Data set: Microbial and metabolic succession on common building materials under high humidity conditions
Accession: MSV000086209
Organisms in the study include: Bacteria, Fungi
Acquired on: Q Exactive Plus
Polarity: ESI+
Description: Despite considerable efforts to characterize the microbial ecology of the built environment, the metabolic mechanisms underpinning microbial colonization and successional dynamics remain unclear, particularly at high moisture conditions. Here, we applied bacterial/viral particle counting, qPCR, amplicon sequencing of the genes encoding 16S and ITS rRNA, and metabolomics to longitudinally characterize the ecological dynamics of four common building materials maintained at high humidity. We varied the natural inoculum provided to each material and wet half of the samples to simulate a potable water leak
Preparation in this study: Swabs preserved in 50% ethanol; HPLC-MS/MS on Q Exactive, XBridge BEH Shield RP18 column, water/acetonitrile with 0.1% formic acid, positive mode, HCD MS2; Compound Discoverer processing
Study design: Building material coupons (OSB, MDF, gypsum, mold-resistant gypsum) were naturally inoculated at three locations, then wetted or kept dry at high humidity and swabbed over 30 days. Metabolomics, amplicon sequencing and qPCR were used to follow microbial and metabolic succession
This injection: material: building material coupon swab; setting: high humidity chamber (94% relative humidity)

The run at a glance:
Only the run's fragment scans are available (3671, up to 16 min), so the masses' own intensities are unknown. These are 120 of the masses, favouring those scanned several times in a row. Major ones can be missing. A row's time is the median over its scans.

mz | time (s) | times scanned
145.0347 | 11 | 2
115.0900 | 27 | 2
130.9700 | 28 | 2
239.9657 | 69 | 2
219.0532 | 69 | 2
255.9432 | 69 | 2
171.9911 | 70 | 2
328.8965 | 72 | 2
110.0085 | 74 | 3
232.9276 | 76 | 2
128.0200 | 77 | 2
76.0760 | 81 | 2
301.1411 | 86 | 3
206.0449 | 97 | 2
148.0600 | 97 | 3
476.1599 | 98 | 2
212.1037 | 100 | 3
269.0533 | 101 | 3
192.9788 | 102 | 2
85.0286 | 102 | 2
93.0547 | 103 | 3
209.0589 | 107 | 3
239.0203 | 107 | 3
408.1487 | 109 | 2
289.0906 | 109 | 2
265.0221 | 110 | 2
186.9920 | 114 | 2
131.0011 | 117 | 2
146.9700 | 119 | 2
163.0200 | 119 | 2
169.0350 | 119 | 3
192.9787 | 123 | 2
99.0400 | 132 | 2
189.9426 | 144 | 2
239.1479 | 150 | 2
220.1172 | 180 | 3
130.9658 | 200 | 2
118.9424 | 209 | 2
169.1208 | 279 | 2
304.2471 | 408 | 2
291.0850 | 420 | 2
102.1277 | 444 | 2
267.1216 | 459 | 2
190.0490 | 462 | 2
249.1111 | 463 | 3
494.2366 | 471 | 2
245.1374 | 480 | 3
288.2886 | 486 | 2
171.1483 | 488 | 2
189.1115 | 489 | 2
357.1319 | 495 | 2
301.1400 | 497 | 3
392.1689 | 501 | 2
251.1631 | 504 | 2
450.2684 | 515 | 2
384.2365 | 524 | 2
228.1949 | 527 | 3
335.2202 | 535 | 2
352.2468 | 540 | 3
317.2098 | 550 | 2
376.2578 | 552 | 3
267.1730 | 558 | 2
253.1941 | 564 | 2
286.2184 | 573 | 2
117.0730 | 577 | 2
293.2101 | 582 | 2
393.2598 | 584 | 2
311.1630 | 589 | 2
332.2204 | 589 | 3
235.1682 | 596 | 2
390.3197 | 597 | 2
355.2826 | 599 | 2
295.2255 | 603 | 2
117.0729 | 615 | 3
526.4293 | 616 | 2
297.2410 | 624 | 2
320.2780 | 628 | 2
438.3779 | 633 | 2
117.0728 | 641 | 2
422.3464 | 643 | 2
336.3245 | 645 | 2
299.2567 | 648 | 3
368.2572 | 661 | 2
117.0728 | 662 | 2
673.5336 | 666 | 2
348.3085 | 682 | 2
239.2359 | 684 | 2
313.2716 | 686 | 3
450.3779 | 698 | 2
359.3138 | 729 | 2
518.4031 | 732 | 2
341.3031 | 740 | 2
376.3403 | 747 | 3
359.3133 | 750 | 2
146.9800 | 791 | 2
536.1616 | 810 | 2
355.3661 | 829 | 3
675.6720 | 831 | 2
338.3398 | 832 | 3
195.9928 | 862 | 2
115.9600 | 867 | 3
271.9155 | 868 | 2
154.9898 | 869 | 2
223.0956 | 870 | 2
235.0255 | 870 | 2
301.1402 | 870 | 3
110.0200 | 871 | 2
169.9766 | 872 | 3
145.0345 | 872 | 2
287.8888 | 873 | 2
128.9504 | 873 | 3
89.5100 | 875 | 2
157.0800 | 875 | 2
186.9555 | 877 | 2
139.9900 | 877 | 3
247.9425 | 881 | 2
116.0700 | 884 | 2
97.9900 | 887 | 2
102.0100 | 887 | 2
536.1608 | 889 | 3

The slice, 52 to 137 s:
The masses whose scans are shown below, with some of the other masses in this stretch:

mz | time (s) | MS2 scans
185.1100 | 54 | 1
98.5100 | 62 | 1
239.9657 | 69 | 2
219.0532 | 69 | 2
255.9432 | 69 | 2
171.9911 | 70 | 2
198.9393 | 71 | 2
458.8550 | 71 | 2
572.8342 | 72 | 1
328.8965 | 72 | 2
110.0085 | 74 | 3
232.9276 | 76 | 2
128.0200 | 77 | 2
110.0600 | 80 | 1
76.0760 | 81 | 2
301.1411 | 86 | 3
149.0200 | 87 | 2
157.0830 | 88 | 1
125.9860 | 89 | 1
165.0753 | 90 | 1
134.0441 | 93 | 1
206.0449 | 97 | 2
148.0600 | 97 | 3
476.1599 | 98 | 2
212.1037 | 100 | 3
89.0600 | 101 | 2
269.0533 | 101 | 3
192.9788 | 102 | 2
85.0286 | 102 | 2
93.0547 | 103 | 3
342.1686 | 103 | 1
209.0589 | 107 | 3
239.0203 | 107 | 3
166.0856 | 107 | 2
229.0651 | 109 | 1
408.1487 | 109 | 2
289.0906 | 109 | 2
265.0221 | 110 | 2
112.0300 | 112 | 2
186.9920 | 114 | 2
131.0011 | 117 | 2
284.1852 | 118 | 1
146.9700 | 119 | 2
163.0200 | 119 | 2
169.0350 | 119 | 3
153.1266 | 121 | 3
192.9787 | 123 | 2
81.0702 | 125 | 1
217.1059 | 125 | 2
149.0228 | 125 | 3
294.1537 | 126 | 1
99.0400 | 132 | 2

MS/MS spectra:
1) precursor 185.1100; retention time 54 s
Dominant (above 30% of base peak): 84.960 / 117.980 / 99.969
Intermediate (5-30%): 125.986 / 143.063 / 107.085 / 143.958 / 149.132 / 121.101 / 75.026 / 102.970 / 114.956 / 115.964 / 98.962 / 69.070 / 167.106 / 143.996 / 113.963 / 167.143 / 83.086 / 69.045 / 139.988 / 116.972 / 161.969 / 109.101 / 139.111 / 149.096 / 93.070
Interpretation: Precursor loses C3H6 to 143.063. Fragments with one fitting formula: 149.132 C11H17+, 121.101 C9H13+, 109.101 C8H13+, 107.085 C8H11+, 93.070 C7H9+, 83.086 C6H11+, 69.070 C5H9+, 69.045 C3H5N2+.

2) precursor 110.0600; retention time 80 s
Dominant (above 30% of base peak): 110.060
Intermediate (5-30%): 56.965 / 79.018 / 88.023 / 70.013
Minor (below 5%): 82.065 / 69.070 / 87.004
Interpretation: Precursor loses CH5N to 79.018. Fragments with one fitting formula: 82.065 C5H8N+, 79.018 C5H3O+.

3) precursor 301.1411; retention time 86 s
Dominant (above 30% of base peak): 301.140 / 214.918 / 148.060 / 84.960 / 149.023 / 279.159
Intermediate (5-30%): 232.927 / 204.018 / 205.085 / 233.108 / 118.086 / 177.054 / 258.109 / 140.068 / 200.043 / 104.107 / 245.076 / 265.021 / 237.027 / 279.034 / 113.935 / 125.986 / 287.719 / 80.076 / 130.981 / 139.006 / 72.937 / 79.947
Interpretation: Tentative composition C16H22NaO4+. A better scan would help confirm this. Much of the strong signal is not assigned to this ion.

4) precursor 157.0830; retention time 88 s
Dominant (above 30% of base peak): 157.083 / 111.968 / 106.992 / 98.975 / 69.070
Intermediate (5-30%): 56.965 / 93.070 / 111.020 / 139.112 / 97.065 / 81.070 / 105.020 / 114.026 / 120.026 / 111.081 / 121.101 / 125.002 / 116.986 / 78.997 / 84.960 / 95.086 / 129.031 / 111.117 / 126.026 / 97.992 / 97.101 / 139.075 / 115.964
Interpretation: Tentative composition C6H14NaO3+. Much of the strong signal is not assigned to this ion.

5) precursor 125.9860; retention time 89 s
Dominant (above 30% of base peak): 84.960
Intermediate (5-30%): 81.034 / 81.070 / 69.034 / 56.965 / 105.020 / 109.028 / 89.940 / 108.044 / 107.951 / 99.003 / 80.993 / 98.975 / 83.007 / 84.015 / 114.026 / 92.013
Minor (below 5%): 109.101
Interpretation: Reads as calcium adduct ion (CaC3H4NO2+). A better scan would help confirm this. (p = 0.77)

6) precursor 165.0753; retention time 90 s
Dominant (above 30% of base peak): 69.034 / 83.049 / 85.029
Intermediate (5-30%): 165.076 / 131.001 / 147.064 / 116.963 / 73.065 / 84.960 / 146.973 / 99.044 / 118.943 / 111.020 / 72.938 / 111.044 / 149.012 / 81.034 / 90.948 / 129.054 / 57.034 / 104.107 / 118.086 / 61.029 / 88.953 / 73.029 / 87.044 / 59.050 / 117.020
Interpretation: Composition C6H13O5+; not identified further. A better scan would help confirm this. (p = 0.98).
Chance of each structure for C6H12O5 [M+H]+:
  2-[(1R)-1,2-dihydroxyethyl]oxolane-3,4-diol, OCC(O)C1OCC(O)C1O: 0.20
  1,5-anhydro-glucitol, OCC1OCC(O)C(O)C1O: 0.09
  5-(hydroxymethyl)oxane-2,3,4-triol, OCC1COC(O)C(O)C1O: 0.03
  other: 0.68
Fragment ions:
  165.076 C6H13O5+ (precursor)
  147.064 C6H11O4+ (loss of H2O)
  129.054 C6H9O3+ (loss of 2 H2O)
  111.044 C6H7O2+ (loss of 3 H2O)
  99.044 C5H7O2+
  87.044 C4H7O2+ (loss of C2H6O3)
  85.029 C4H5O2+
  83.049 C5H7O+
  81.034 C5H5O+
  73.065 C4H9O+ (loss of C2H4O4)
  73.029 C3H5O2+ (loss of C3H8O3)
  69.034 C4H5O+
  61.029 C2H5O2+
  59.050 C3H7O+
  57.034 C3H5O+

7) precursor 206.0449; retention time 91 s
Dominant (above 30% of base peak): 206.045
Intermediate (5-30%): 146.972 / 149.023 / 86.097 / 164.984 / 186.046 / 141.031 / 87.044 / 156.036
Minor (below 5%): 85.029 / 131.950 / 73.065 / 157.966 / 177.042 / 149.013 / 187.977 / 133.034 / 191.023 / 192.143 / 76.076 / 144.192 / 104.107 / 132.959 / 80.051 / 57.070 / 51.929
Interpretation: Tentative composition C5H13NNaO4S+. A better scan would help confirm this.

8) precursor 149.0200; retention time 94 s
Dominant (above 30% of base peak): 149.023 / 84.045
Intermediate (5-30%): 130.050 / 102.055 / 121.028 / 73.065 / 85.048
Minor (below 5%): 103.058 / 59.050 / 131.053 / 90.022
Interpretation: Not annotated.

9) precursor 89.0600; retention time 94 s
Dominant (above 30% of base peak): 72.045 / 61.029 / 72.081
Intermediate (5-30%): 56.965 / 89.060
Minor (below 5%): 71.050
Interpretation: Composition C4H9O2+; not identified further. A better scan would help confirm this. Much of the strong signal is not assigned to this ion.

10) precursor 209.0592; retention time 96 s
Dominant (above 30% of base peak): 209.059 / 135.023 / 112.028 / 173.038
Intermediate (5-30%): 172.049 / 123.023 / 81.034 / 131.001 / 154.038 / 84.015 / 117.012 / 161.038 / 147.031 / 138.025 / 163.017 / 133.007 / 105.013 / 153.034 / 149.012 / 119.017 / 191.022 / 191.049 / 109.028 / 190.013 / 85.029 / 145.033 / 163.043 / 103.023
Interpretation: Precursor loses 2 H2O to 173.038. Fragments with one fitting formula: 109.028 C6H5O2+, 85.029 C4H5O2+, 81.034 C5H5O+.

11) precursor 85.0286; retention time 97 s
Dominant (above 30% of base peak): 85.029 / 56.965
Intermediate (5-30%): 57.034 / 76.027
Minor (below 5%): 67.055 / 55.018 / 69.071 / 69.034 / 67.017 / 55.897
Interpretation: Composition C4H5O2+; not identified further. A better scan would help confirm this.

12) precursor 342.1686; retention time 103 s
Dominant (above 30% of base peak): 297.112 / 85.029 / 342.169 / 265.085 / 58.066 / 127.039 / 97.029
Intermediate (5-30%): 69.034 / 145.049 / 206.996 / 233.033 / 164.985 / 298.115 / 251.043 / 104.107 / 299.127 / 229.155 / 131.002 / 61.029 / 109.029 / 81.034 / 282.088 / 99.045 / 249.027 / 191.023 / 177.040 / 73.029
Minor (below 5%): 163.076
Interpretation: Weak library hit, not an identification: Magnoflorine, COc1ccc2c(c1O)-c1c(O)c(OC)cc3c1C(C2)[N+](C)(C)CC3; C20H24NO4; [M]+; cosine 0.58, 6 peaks. Candidate ion formulas, none certain: C20H24NO4+ 0.85. Assuming C20H24NO4+: assigned product ions: 299.127 C18H19O4+, 297.112 C18H17O4+, 265.085 C17H13O3+, 163.076 C10H11O2+, 145.049 C6H9O4+, 127.039 C6H7O3+, 109.029 C6H5O2+, 104.107 C5H14NO+, 99.045 C5H7O2+, 97.029 C5H5O2+, 85.029 C4H5O2+, 81.034 C5H5O+, 73.029 C3H5O2+, 69.034 C4H5O+, 61.029 C2H5O2+, 58.066 C3H8N+. Precursor loses C2H7N to 297.112.

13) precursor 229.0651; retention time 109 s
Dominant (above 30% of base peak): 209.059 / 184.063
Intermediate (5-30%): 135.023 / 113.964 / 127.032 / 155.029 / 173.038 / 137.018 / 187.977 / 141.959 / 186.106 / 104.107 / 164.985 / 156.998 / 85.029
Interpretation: Precursor loses HF to 209.059. Fragments with one fitting formula: 85.029 C4H5O2+.

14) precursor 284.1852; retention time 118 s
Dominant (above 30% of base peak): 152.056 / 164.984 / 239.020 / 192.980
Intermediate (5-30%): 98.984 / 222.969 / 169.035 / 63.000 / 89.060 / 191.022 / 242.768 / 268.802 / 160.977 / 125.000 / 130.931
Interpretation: Tentative composition C15H26NO4+. This spectrum alone may not be enough to confirm it. Much of the strong signal is not assigned to this ion.

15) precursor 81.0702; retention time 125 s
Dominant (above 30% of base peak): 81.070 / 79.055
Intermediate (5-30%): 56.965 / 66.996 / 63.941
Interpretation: Composition C6H9+; not identified further.

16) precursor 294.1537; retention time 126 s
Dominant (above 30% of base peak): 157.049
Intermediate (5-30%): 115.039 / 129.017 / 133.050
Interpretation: Likely Triethyl citrate, CCOC(=O)CC(O)(CC(=O)OCC)C(=O)OCC (C12H20O7, [M+NH4]+). (p = 0.88).
Chance of each structure for C12H20O7 [M+NH4]+:
  Triethyl citrate, CCOC(=O)CC(O)(CC(=O)OCC)C(=O)OCC: 0.88
  other: 0.12
Fragment ions:
  157.049 C7H9O4+
  133.050 C5H9O4+
  129.017 C5H5O4+
  115.039 C5H7O3+

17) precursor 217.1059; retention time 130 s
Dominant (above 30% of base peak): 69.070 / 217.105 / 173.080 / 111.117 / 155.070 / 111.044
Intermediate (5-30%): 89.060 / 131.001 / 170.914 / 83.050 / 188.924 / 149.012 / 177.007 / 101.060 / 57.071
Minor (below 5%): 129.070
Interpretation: Candidate ion formulas, none certain: C10H17O5+ 0.87. The first would be C10H16O5 as [M+H]+. Assuming C10H17O5+: assigned ions: 173.080 C8H13O4+, 155.070 C8H11O3+, 111.117 C8H15+, 111.044 C6H7O2+, 101.060 C5H9O2+, 89.060 C4H9O2+, 83.050 C5H7O+, 69.070 C5H9+, 57.071 C4H9+.

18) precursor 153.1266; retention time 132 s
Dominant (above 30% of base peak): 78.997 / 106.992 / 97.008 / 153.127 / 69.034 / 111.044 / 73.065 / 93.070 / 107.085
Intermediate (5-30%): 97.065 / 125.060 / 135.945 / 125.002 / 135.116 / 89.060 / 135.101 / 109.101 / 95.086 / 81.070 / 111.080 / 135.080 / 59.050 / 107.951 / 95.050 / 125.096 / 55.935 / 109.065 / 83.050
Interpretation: Likely formula C10H16O ([M+H]+, ion C10H17O+). Much of the strong signal is not assigned to this ion.

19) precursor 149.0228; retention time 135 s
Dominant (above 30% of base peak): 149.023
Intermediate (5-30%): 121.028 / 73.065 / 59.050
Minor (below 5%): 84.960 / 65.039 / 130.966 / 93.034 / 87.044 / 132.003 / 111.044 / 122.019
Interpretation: Composition C8H5O3+; not identified further. A better scan would help confirm this.

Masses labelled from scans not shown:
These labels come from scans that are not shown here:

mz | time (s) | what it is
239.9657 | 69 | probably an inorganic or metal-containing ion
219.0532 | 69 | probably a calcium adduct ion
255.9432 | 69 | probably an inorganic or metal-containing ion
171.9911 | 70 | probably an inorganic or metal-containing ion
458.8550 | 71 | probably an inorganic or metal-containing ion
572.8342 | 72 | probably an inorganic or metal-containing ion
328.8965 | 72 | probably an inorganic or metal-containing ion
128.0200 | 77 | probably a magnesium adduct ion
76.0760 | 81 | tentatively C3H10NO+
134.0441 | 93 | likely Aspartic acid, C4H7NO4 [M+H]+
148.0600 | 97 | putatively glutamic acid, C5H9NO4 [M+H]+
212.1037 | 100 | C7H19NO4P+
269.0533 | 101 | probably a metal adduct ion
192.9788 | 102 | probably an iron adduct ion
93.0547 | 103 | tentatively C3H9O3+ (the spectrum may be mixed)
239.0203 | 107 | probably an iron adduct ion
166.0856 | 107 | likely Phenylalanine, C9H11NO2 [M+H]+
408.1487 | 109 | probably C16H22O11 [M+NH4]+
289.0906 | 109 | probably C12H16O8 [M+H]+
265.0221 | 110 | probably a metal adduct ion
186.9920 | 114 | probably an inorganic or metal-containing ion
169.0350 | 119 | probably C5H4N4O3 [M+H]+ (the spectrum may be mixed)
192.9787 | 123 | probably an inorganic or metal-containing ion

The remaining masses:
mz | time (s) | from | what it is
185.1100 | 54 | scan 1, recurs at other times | unassigned (perhaps background, or a peak's tail)
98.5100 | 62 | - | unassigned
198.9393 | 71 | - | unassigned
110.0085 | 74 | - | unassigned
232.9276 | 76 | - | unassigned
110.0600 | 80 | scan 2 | unassigned
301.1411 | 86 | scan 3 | tentatively C16H22NaO4+ (the spectrum may be mixed)
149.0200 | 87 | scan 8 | unassigned
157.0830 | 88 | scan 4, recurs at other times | tentatively C6H14NaO3+ (the spectrum may be mixed) (perhaps background, or a peak's tail)
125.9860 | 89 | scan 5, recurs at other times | probably a calcium adduct ion (perhaps background, or a peak's tail)
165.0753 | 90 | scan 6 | probably C6H13O5+
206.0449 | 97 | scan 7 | tentatively C5H13NNaO4S+
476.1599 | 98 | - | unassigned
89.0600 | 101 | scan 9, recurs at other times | probably C4H9O2+ (the spectrum may be mixed) (perhaps background, or a peak's tail)
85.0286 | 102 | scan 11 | probably C4H5O2+
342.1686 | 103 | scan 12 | unassigned
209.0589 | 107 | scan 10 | unassigned
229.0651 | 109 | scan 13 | unassigned
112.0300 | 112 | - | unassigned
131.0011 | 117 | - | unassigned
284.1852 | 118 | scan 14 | tentatively C15H26NO4+ (the spectrum may be mixed)
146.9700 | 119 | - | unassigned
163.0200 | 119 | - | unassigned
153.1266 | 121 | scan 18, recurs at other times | probably C10H16O [M+H]+ (the spectrum may be mixed) (perhaps background, or a peak's tail)
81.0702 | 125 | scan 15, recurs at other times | probably C6H9+ (perhaps background, or a peak's tail)
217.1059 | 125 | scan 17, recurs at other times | unassigned (perhaps background, or a peak's tail)
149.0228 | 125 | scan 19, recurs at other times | probably C8H5O3+ (perhaps background, or a peak's tail)
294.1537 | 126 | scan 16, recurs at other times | likely Triethyl citrate, C12H20O7 [M+NH4]+, usually a lab contaminant (perhaps background, or a peak's tail)
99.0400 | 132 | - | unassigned